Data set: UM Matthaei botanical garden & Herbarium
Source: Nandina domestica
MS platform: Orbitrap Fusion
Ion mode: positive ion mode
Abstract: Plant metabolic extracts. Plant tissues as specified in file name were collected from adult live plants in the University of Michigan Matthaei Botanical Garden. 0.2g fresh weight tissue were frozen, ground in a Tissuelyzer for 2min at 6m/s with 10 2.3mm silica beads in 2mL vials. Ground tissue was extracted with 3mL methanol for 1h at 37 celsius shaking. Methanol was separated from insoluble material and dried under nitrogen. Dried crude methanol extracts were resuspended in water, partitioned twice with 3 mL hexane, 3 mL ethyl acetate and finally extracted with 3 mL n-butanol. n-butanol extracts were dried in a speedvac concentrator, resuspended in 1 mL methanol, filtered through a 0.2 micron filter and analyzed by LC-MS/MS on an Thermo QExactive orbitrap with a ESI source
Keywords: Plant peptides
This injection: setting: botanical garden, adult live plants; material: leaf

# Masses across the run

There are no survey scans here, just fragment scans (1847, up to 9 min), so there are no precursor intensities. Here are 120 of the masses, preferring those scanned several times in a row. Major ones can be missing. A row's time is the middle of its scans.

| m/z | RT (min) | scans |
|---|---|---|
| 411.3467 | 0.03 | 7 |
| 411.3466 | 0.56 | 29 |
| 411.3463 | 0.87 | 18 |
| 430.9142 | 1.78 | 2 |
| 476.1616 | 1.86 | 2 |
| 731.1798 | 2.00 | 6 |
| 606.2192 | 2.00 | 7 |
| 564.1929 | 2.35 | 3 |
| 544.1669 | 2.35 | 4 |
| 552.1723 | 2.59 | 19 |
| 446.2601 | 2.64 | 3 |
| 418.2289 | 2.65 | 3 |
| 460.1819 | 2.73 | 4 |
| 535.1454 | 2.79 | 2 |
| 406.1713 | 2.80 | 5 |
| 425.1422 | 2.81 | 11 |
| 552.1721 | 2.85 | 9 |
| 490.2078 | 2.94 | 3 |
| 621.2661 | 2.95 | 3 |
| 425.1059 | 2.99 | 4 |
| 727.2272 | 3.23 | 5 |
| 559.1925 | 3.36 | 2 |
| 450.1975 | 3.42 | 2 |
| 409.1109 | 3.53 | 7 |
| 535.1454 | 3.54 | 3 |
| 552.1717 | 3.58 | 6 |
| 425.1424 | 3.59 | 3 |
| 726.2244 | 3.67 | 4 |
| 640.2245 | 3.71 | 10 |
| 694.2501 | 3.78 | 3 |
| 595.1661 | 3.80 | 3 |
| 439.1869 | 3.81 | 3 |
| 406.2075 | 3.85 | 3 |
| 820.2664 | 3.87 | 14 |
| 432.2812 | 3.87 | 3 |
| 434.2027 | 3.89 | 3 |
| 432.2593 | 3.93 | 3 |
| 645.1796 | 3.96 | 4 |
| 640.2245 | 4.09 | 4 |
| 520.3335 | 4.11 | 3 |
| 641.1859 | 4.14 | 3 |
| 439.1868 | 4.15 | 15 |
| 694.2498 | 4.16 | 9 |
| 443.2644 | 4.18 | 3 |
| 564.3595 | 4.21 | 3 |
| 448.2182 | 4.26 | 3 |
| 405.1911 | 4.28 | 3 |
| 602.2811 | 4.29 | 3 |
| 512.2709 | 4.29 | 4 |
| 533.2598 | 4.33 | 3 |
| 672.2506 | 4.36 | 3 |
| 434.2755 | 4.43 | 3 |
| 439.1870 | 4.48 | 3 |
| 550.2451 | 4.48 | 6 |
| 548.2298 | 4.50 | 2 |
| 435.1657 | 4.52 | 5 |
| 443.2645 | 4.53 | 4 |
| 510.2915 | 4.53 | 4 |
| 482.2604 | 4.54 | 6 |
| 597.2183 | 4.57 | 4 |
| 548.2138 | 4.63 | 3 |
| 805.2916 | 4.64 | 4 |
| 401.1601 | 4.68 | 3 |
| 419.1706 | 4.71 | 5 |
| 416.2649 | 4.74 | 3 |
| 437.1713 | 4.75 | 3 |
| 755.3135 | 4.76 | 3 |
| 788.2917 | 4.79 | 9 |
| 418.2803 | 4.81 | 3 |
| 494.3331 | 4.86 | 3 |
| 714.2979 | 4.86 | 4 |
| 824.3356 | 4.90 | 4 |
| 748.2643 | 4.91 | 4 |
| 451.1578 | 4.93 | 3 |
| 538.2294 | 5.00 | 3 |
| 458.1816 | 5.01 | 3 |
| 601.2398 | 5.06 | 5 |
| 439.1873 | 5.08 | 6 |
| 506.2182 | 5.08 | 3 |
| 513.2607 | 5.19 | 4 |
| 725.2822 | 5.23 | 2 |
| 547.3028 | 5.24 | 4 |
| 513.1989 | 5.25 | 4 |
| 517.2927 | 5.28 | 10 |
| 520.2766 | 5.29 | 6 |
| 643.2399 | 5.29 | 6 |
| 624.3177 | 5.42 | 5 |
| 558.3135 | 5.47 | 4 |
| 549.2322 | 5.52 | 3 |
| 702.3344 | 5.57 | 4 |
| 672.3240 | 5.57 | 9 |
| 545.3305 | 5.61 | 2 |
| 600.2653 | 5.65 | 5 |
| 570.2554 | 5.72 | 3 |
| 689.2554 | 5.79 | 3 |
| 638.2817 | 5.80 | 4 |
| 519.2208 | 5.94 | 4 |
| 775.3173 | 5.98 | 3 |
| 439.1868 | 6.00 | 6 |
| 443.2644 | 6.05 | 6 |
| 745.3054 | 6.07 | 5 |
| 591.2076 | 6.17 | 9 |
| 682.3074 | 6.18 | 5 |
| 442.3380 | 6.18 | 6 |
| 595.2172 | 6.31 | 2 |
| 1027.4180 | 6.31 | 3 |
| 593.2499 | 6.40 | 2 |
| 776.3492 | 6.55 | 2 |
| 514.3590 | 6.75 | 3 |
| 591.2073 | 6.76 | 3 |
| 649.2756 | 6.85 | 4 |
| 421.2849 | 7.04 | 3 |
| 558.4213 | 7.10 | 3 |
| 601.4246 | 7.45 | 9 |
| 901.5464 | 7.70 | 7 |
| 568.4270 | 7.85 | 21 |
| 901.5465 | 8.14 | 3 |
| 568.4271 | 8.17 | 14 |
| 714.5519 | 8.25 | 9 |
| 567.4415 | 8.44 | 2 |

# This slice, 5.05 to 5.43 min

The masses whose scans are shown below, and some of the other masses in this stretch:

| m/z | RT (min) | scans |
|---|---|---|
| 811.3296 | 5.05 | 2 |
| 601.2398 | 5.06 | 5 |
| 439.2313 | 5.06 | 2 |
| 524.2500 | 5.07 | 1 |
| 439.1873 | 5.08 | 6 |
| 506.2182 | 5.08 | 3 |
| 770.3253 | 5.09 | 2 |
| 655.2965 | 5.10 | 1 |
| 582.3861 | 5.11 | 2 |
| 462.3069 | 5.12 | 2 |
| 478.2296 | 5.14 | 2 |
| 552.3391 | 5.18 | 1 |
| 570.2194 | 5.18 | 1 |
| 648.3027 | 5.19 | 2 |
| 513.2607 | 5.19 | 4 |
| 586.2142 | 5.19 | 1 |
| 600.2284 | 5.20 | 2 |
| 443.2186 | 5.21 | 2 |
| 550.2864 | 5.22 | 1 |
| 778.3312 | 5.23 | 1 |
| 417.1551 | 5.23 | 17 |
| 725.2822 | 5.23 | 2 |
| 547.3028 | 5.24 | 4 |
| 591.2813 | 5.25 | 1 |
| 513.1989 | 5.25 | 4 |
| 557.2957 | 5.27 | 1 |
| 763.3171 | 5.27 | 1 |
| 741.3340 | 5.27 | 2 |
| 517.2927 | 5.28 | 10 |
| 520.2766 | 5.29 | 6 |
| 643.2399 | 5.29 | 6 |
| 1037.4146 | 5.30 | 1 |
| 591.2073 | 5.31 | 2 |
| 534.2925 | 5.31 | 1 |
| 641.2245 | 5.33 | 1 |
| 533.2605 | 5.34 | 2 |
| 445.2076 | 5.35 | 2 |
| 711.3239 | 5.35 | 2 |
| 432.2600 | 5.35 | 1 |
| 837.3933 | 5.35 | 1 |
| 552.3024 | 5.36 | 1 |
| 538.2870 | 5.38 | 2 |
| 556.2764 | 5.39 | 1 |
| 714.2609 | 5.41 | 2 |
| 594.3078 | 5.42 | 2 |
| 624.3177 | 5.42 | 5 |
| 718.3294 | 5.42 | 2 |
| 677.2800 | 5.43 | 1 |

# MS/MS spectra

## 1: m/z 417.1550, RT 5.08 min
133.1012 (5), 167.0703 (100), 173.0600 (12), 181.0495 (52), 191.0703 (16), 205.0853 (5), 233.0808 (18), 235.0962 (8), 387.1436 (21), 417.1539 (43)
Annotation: The ion is C22H25O8+. Confidence 1.00. Likely class: Furanoid lignans.
Fragment ions: 133.1012 = C10H13+ | 167.0703 = C9H11O3+ | 173.0600 = C11H9O2+ | 181.0495 = C9H9O4+ | 191.0703 = C11H11O3+ | 205.0853 = C12H13O3+ | 233.0808 = C13H13O4+ | 235.0962 = C13H15O4+ | 387.1436 = C21H23O7+ (CH2O lost) | 417.1539 = C22H25O8+ (precursor)

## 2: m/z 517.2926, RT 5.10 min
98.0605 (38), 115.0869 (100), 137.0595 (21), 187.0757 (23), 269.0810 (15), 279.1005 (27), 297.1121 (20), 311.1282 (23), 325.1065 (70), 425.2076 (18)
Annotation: Low-mass fragments fit 115.0869 C5H11N2O+, 98.0605 C5H8NO+. Formula: undetermined. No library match.

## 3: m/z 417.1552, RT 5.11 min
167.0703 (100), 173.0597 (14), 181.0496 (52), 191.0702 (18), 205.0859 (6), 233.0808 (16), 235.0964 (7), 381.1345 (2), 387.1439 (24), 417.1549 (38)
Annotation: [M+H-H2O]+ of C22H26O9; best candidate, uncertain: Ciwujiatone, COc1cc(C(=O)C2COC(c3cc(OC)c(O)c(OC)c3)C2CO)cc(OC)c1O. Confidence 0.60. Likely class: Furanoid lignans.
Fragment ions: 167.0703 = C9H11O3+ | 173.0597 = C11H9O2+ | 181.0496 = C9H9O4+ | 191.0702 = C11H11O3+ | 205.0859 = C12H13O3+ | 233.0808 = C13H13O4+ | 235.0964 = C13H15O4+ | 387.1439 = C21H23O7+ (CH2O lost) | 417.1549 = C22H25O8+ (precursor)
Candidates for C22H26O9 [M+H-H2O]+, with the chance of each: Ciwujiatone, COc1cc(C(=O)C2COC(c3cc(OC)c(O)c(OC)c3)C2CO)cc(OC)c1O 60% | COc1cc(C2OCC3C2COC3(O)c2cc(OC)c(O)c(OC)c2)cc(OC)c1O (in silico) 3% | something else 37%

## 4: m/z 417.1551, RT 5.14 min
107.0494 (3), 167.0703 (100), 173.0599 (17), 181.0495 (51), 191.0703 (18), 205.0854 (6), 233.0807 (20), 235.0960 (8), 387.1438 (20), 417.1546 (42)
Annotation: [M+H-H2O]+ of C22H26O9; best candidate, uncertain: Ciwujiatone, COc1cc(C(=O)C2COC(c3cc(OC)c(O)c(OC)c3)C2CO)cc(OC)c1O. Confidence 0.60. Likely class: Furanoid lignans.
Fragment ions: 167.0703 = C9H11O3+ | 173.0599 = C11H9O2+ | 181.0495 = C9H9O4+ | 191.0703 = C11H11O3+ | 205.0854 = C12H13O3+ | 233.0807 = C13H13O4+ | 235.0960 = C13H15O4+ | 387.1438 = C21H23O7+ (CH2O lost) | 417.1546 = C22H25O8+ (precursor)
Candidates for C22H26O9 [M+H-H2O]+, with the chance of each: Ciwujiatone, COc1cc(C(=O)C2COC(c3cc(OC)c(O)c(OC)c3)C2CO)cc(OC)c1O 60% | COc1cc(C2OCC3C2COC3(O)c2cc(OC)c(O)c(OC)c2)cc(OC)c1O (in silico) 3% | something else 37%

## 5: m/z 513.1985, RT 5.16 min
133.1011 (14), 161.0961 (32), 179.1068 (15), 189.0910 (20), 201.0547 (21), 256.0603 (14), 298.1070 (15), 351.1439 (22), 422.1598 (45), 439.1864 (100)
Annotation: Ion formula probably C24H33O12+. A better scan would help confirm this. Confidence 0.66.
Fragment ions: 133.1011 = C10H13+ | 161.0961 = C11H13O+ | 179.1068 = C11H15O2+ | 189.0910 = C12H13O2+ | 201.0547 = C12H9O3+ | 351.1439 = C18H23O7+ | 422.1598 = C21H26O9+•

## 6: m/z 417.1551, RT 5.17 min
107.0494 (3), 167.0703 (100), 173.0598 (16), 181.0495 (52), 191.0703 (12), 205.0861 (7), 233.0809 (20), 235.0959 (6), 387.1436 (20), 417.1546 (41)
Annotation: [M+H-H2O]+ of C22H26O9; best candidate, uncertain: Ciwujiatone, COc1cc(C(=O)C2COC(c3cc(OC)c(O)c(OC)c3)C2CO)cc(OC)c1O. Confidence 0.60. Likely class: Furanoid lignans.
Fragment ions: 167.0703 = C9H11O3+ | 173.0598 = C11H9O2+ | 181.0495 = C9H9O4+ | 191.0703 = C11H11O3+ | 205.0861 = C12H13O3+ | 233.0809 = C13H13O4+ | 235.0959 = C13H15O4+ | 387.1436 = C21H23O7+ (CH2O lost) | 417.1546 = C22H25O8+ (precursor)
Candidates for C22H26O9 [M+H-H2O]+, with the chance of each: Ciwujiatone, COc1cc(C(=O)C2COC(c3cc(OC)c(O)c(OC)c3)C2CO)cc(OC)c1O 60% | COc1cc(C2OCC3C2COC3(O)c2cc(OC)c(O)c(OC)c2)cc(OC)c1O (in silico) 3% | something else 37%

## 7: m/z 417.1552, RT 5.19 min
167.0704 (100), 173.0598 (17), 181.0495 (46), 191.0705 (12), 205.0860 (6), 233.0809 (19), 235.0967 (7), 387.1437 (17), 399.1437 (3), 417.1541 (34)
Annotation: [M+H-H2O]+ of C22H26O9; best candidate, uncertain: Ciwujiatone, COc1cc(C(=O)C2COC(c3cc(OC)c(O)c(OC)c3)C2CO)cc(OC)c1O. Confidence 0.60. Likely class: Furanoid lignans.
Fragment ions: 167.0704 = C9H11O3+ | 173.0598 = C11H9O2+ | 181.0495 = C9H9O4+ | 191.0705 = C11H11O3+ | 205.0860 = C12H13O3+ | 233.0809 = C13H13O4+ | 235.0967 = C13H15O4+ | 387.1437 = C21H23O7+ (CH2O lost) | 417.1541 = C22H25O8+ (precursor)
Candidates for C22H26O9 [M+H-H2O]+, with the chance of each: Ciwujiatone, COc1cc(C(=O)C2COC(c3cc(OC)c(O)c(OC)c3)C2CO)cc(OC)c1O 60% | COc1cc(C2OCC3C2COC3(O)c2cc(OC)c(O)c(OC)c2)cc(OC)c1O (in silico) 3% | something else 37%

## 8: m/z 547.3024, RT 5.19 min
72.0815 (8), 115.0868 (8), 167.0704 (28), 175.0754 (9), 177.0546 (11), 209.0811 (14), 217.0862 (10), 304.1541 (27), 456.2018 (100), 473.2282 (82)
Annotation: Low-mass fragments fit 115.0868 C5H11N2O+, 72.0815 C4H10N+. Formula: undetermined. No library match.

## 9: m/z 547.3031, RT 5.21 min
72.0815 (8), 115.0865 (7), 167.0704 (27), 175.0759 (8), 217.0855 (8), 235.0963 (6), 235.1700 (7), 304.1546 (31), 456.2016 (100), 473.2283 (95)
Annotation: Low-mass fragments fit 115.0865 C5H11N2O+, 72.0815 C4H10N+. Formula: undetermined. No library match.

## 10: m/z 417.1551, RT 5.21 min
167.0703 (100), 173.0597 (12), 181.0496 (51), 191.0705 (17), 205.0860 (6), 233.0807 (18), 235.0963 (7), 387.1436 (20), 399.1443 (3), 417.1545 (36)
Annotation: [M+H-H2O]+ of C22H26O9; best candidate, uncertain: Ciwujiatone, COc1cc(C(=O)C2COC(c3cc(OC)c(O)c(OC)c3)C2CO)cc(OC)c1O. Confidence 0.60. Likely class: Furanoid lignans.
Fragment ions: 167.0703 = C9H11O3+ | 173.0597 = C11H9O2+ | 181.0496 = C9H9O4+ | 191.0705 = C11H11O3+ | 205.0860 = C12H13O3+ | 233.0807 = C13H13O4+ | 235.0963 = C13H15O4+ | 387.1436 = C21H23O7+ (CH2O lost) | 417.1545 = C22H25O8+ (precursor)
Candidates for C22H26O9 [M+H-H2O]+, with the chance of each: Ciwujiatone, COc1cc(C(=O)C2COC(c3cc(OC)c(O)c(OC)c3)C2CO)cc(OC)c1O 60% | COc1cc(C2OCC3C2COC3(O)c2cc(OC)c(O)c(OC)c2)cc(OC)c1O (in silico) 3% | something else 37%

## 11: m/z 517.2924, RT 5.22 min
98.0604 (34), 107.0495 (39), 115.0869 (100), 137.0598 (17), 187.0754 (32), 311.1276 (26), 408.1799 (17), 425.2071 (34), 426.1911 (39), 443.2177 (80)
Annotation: Low-mass fragments fit 115.0869 C5H11N2O+, 107.0495 C7H7O+, 98.0604 C5H8NO+. Formula: undetermined. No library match.

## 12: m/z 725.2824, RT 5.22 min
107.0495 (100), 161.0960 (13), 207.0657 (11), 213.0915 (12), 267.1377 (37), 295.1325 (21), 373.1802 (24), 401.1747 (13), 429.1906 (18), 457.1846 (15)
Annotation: Ion formula probably C29H50NaO19+. This ion alone may not settle the call. Confidence 0.55.
Fragment ions: 107.0495 = C7H7O+ | 161.0960 = C11H13O+ | 207.0657 = C11H11O4+ | 213.0915 = C14H13O2+ | 267.1377 = C18H19O2+ | 295.1325 = C19H19O3+ | 373.1802 = C25H25O3+

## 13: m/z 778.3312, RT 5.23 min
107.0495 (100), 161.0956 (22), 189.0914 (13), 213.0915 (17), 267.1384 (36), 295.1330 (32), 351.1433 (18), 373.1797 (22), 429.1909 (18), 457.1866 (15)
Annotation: Ion C38H52NO16+, likely [M+NH4]+ of C38H48O16; structure open. A better scan would help confirm this. Confidence 0.82.
Fragment ions: 107.0495 = C7H7O+ | 161.0956 = C11H13O+ | 189.0914 = C12H13O2+ | 213.0915 = C14H13O2+ | 267.1384 = C18H19O2+ | 295.1330 = C19H19O3+ | 351.1433 = C18H23O7+ | 373.1797 = C25H25O3+ | 429.1909 = C24H29O7+ | 457.1866 = C25H29O8+

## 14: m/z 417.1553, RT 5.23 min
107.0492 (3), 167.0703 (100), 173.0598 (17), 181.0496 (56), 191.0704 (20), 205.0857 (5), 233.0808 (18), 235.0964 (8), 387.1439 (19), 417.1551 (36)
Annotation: [M+H-H2O]+ of C22H26O9; best candidate, uncertain: Ciwujiatone, COc1cc(C(=O)C2COC(c3cc(OC)c(O)c(OC)c3)C2CO)cc(OC)c1O. Confidence 0.60. Likely class: Furanoid lignans.
Fragment ions: 167.0703 = C9H11O3+ | 173.0598 = C11H9O2+ | 181.0496 = C9H9O4+ | 191.0704 = C11H11O3+ | 205.0857 = C12H13O3+ | 233.0808 = C13H13O4+ | 235.0964 = C13H15O4+ | 387.1439 = C21H23O7+ (CH2O lost) | 417.1551 = C22H25O8+ (precursor)
Candidates for C22H26O9 [M+H-H2O]+, with the chance of each: Ciwujiatone, COc1cc(C(=O)C2COC(c3cc(OC)c(O)c(OC)c3)C2CO)cc(OC)c1O 60% | COc1cc(C2OCC3C2COC3(O)c2cc(OC)c(O)c(OC)c2)cc(OC)c1O (in silico) 3% | something else 37%

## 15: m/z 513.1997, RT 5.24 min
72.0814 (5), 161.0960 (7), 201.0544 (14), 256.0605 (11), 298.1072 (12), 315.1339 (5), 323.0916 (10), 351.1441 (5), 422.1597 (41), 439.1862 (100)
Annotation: Ion formula probably C24H33O12+. A better scan would help confirm this. Much of the strong signal is not assigned to this ion.

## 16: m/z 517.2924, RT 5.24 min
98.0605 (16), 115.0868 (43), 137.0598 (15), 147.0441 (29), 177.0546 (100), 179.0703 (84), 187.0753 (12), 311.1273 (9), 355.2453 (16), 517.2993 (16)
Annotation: Low-mass fragments fit 115.0868 C5H11N2O+, 98.0605 C5H8NO+. Tentative formulas, best first: C28H41N2O7+ 0.18. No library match.

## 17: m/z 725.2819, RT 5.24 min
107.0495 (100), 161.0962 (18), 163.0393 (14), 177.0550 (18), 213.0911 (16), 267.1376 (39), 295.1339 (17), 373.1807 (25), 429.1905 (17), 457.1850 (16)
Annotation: Appears at about the same time as scan 13, and the two masses fit one molecule, C38H48O16, as [M+NH4]+ there and [M+H-2H2O]+ here. Without that clue: Ion formula probably C29H50NaO19+. This ion alone may not settle the call. Confidence 0.50.
Fragment ions: 107.0495 = C7H7O+ | 161.0962 = C11H13O+ | 163.0393 = C9H7O3+ | 177.0550 = C10H9O3+ | 213.0911 = C14H13O2+ | 267.1376 = C18H19O2+ | 295.1339 = C19H19O3+ | 373.1807 = C25H25O3+

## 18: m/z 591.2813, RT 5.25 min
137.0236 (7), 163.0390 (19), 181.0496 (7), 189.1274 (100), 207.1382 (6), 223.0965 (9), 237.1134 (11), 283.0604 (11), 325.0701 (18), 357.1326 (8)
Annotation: Ion C32H39N4O7+, likely [M+H]+ of C32H38N4O7; structure open. A better scan would help confirm this. Confidence 0.85.
Fragment ions: 137.0236 = C7H5O3+ | 163.0390 = C9H7O3+ | 181.0496 = C9H9O4+ | 189.1274 = C13H17O+ | 207.1382 = C13H19O2+ | 223.0965 = C12H15O4+ | 325.0701 = C18H13O6+ | 357.1326 = C20H21O6+

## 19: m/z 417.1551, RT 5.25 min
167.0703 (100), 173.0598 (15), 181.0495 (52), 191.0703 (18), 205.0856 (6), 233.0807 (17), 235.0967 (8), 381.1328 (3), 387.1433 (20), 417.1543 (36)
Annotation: The ion is C22H25O8+. Confidence 1.00. Likely class: Furanoid lignans.
Fragment ions: 167.0703 = C9H11O3+ | 173.0598 = C11H9O2+ | 181.0495 = C9H9O4+ | 191.0703 = C11H11O3+ | 205.0856 = C12H13O3+ | 233.0807 = C13H13O4+ | 235.0967 = C13H15O4+ | 387.1433 = C21H23O7+ (CH2O lost) | 417.1543 = C22H25O8+ (precursor)

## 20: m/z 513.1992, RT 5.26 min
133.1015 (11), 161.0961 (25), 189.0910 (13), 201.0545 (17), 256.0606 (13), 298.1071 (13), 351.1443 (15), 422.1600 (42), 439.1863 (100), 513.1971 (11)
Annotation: Ion formula probably C24H33O12+. A better scan would help confirm this.

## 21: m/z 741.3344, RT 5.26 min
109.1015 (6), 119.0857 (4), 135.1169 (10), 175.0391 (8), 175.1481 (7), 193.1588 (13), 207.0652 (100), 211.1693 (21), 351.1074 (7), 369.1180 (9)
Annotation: The ion is C36H53O16+. Confidence 0.99.
Fragment ions: 109.1015 = C8H13+ | 135.1169 = C10H15+ | 175.0391 = C10H7O3+ | 175.1481 = C13H19+ | 193.1588 = C13H21O+ | 207.0652 = C11H11O4+ | 211.1693 = C13H23O2+ | 351.1074 = C17H19O8+ | 369.1180 = C17H21O9+

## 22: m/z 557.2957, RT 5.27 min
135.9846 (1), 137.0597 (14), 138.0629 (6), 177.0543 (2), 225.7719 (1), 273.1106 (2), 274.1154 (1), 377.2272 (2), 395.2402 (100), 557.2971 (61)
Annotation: Ion C26H46NaO11+, likely [M+Na]+ of C26H46O11; structure open. Confidence 0.79.
Fragment ions: 137.0597 = C8H9O2+ | 395.2402 = C20H36NaO6+ | 557.2971 = C26H46NaO11+ (precursor)

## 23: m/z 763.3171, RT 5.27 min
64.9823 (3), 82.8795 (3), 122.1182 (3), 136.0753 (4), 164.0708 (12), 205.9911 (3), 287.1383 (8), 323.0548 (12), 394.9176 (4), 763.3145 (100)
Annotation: Ion formula probably C36H52NaO16+. A better scan would help confirm this.

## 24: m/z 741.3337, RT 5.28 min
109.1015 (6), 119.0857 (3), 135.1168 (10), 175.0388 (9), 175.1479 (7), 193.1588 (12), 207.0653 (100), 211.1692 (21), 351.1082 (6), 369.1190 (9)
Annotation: The ion is C36H53O16+. Confidence 0.99.
Fragment ions: 109.1015 = C8H13+ | 135.1168 = C10H15+ | 175.0388 = C10H7O3+ | 175.1479 = C13H19+ | 193.1588 = C13H21O+ | 207.0653 = C11H11O4+ | 211.1692 = C13H23O2+ | 351.1082 = C17H19O8+ | 369.1190 = C17H21O9+

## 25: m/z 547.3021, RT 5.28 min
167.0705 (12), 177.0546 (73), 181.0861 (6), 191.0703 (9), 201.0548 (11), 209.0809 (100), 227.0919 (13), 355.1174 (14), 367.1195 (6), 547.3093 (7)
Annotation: Tentative formulas, best first: C29H43N2O8+ 0.34. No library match.

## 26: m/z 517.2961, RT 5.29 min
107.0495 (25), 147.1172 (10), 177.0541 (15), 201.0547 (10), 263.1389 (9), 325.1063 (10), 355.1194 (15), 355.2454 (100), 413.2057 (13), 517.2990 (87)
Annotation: Low-mass fragments fit 147.1172 C11H15+, 107.0495 C7H7O+. Formula: undetermined. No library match.

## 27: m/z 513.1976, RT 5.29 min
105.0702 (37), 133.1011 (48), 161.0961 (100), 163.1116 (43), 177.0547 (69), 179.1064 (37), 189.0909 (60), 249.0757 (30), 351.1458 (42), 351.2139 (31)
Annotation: Ion formula probably C24H33O12+. Confidence 0.81.
Fragment ions: 105.0702 = C8H9+ | 133.1011 = C10H13+ | 161.0961 = C11H13O+ | 163.1116 = C11H15O+ | 177.0547 = C10H9O3+ | 179.1064 = C11H15O2+ | 189.0909 = C12H13O2+ | 249.0757 = C13H13O5+ | 351.1458 = C18H23O7+

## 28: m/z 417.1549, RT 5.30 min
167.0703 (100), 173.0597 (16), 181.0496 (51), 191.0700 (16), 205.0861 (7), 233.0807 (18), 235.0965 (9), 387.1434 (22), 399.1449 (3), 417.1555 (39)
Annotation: The ion is C22H25O8+. Confidence 1.00. Likely class: Furanoid lignans.
Fragment ions: 167.0703 = C9H11O3+ | 173.0597 = C11H9O2+ | 181.0496 = C9H9O4+ | 191.0700 = C11H11O3+ | 205.0861 = C12H13O3+ | 233.0807 = C13H13O4+ | 235.0965 = C13H15O4+ | 387.1434 = C21H23O7+ (CH2O lost) | 417.1555 = C22H25O8+ (precursor)

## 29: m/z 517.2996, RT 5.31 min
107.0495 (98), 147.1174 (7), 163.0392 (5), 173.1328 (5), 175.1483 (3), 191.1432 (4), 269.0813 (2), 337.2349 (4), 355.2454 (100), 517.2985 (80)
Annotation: Ion formula probably C26H45O10+. This ion alone may not settle the call.

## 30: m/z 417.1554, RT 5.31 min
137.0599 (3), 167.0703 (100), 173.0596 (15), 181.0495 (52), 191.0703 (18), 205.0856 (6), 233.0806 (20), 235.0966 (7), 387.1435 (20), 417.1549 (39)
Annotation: The ion is C22H25O8+. Confidence 1.00. Likely class: Furanoid lignans.
Fragment ions: 167.0703 = C9H11O3+ | 173.0596 = C11H9O2+ | 181.0495 = C9H9O4+ | 191.0703 = C11H11O3+ | 205.0856 = C12H13O3+ | 233.0806 = C13H13O4+ | 235.0966 = C13H15O4+ | 387.1435 = C21H23O7+ (CH2O lost) | 417.1549 = C22H25O8+ (precursor)

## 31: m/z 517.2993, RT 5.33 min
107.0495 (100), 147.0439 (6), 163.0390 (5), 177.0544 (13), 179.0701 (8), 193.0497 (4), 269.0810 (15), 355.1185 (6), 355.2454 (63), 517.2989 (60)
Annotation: Ion formula probably C26H45O10+. This ion alone may not settle the call. Confidence 0.51.
Fragment ions: 107.0495 = C7H7O+ | 147.0439 = C9H7O2+ | 163.0390 = C9H7O3+ | 177.0544 = C10H9O3+ | 179.0701 = C10H11O3+ | 193.0497 = C10H9O4+ | 269.0810 = C16H13O4+ | 517.2989 = C26H45O10+ (precursor)

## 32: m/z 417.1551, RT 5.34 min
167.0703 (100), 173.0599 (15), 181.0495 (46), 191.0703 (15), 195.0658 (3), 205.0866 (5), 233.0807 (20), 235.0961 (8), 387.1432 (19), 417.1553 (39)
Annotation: The ion is C22H25O8+. Confidence 1.00. Likely class: Furanoid lignans.
Fragment ions: 167.0703 = C9H11O3+ | 173.0599 = C11H9O2+ | 181.0495 = C9H9O4+ | 191.0703 = C11H11O3+ | 205.0866 = C12H13O3+ | 233.0807 = C13H13O4+ | 235.0961 = C13H15O4+ | 387.1432 = C21H23O7+ (CH2O lost) | 417.1553 = C22H25O8+ (precursor)

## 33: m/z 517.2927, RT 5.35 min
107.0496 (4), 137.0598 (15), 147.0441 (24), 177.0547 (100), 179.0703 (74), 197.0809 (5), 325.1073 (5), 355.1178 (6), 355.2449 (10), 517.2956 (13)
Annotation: Tentative formulas, best first: C25H45N2O7S+ 0.12. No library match.

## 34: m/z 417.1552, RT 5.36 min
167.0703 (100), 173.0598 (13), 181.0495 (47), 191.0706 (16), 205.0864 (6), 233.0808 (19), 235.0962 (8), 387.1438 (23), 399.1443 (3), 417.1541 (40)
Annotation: The ion is C22H25O8+. Confidence 1.00. Likely class: Furanoid lignans.
Fragment ions: 167.0703 = C9H11O3+ | 173.0598 = C11H9O2+ | 181.0495 = C9H9O4+ | 191.0706 = C11H11O3+ | 205.0864 = C12H13O3+ | 233.0808 = C13H13O4+ | 235.0962 = C13H15O4+ | 387.1438 = C21H23O7+ (CH2O lost) | 417.1541 = C22H25O8+ (precursor)

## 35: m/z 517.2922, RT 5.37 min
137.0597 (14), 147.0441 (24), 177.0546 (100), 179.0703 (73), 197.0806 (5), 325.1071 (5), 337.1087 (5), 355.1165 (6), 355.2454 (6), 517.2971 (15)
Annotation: Tentative formulas, best first: C28H41N2O7+ 0.78. Under C28H41N2O7+: assigned product ions: 197.0806 C10H13O4+, 179.0703 C10H11O3+, 177.0546 C10H9O3+, 147.0441 C9H7O2+, 137.0597 C8H9O2+. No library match.

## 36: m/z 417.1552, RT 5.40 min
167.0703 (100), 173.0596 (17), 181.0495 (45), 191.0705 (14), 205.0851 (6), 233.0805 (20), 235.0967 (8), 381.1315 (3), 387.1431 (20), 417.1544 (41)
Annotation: [M+H-H2O]+ of C22H26O9; best candidate, uncertain: Ciwujiatone, COc1cc(C(=O)C2COC(c3cc(OC)c(O)c(OC)c3)C2CO)cc(OC)c1O. Confidence 0.59. Likely class: Furanoid lignans.
Fragment ions: 167.0703 = C9H11O3+ | 173.0596 = C11H9O2+ | 181.0495 = C9H9O4+ | 191.0705 = C11H11O3+ | 205.0851 = C12H13O3+ | 233.0805 = C13H13O4+ | 235.0967 = C13H15O4+ | 387.1431 = C21H23O7+ (CH2O lost) | 417.1544 = C22H25O8+ (precursor)
Candidates for C22H26O9 [M+H-H2O]+, with the chance of each: Ciwujiatone, COc1cc(C(=O)C2COC(c3cc(OC)c(O)c(OC)c3)C2CO)cc(OC)c1O 59% | COc1cc(C2OCC3C2COC3(O)c2cc(OC)c(O)c(OC)c2)cc(OC)c1O (in silico) 3% | something else 38%

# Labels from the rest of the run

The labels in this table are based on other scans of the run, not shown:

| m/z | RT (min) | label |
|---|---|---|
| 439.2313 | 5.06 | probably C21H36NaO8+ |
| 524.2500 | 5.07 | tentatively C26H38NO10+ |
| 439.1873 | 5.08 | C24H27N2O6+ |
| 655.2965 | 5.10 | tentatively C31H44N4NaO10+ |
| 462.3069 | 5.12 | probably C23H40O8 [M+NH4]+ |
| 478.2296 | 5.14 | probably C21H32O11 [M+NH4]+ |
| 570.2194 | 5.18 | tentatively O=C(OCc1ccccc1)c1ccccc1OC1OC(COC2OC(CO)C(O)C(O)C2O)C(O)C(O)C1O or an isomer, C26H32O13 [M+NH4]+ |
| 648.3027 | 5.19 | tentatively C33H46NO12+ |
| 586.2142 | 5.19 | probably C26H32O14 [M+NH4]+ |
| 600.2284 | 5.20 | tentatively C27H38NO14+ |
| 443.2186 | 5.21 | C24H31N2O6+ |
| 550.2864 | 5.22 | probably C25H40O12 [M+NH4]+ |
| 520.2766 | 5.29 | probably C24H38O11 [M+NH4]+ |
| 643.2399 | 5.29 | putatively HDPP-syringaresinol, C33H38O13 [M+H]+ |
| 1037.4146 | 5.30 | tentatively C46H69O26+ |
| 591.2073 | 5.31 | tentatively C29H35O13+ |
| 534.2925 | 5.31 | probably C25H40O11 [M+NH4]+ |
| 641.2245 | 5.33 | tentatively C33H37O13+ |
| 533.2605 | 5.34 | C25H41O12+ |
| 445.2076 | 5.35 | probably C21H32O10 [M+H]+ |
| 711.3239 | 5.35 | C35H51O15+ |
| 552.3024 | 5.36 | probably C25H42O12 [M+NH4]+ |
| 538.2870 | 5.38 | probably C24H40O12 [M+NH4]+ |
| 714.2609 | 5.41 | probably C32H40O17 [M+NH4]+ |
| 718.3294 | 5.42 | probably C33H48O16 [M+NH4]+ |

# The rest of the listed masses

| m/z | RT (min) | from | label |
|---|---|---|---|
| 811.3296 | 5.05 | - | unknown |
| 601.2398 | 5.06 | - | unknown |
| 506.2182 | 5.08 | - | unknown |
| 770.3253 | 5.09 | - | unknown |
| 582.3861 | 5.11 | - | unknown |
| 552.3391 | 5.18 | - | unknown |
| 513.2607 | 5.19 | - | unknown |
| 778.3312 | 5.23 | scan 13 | probably C38H48O16 [M+NH4]+ |
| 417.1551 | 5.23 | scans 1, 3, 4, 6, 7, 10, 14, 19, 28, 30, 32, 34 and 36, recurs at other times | tentatively Ciwujiatone, C22H26O9 [M+H-H2O]+ (perhaps background, or a peak's tail) |
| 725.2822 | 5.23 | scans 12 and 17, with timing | tentatively C29H50NaO19+, though it may just be [M+H-2H2O]+ of the molecule that gives 778.3312 (C38H48O16) |
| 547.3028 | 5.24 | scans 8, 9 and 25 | unknown |
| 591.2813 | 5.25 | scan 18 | probably C32H38N4O7 [M+H]+ |
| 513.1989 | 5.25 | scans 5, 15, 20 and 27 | tentatively C24H33O12+ |
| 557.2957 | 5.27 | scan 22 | probably C26H46O11 [M+Na]+ |
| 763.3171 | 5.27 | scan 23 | tentatively C36H52NaO16+ |
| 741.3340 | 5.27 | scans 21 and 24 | C36H53O16+ |
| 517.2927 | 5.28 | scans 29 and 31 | tentatively C26H45O10+ |
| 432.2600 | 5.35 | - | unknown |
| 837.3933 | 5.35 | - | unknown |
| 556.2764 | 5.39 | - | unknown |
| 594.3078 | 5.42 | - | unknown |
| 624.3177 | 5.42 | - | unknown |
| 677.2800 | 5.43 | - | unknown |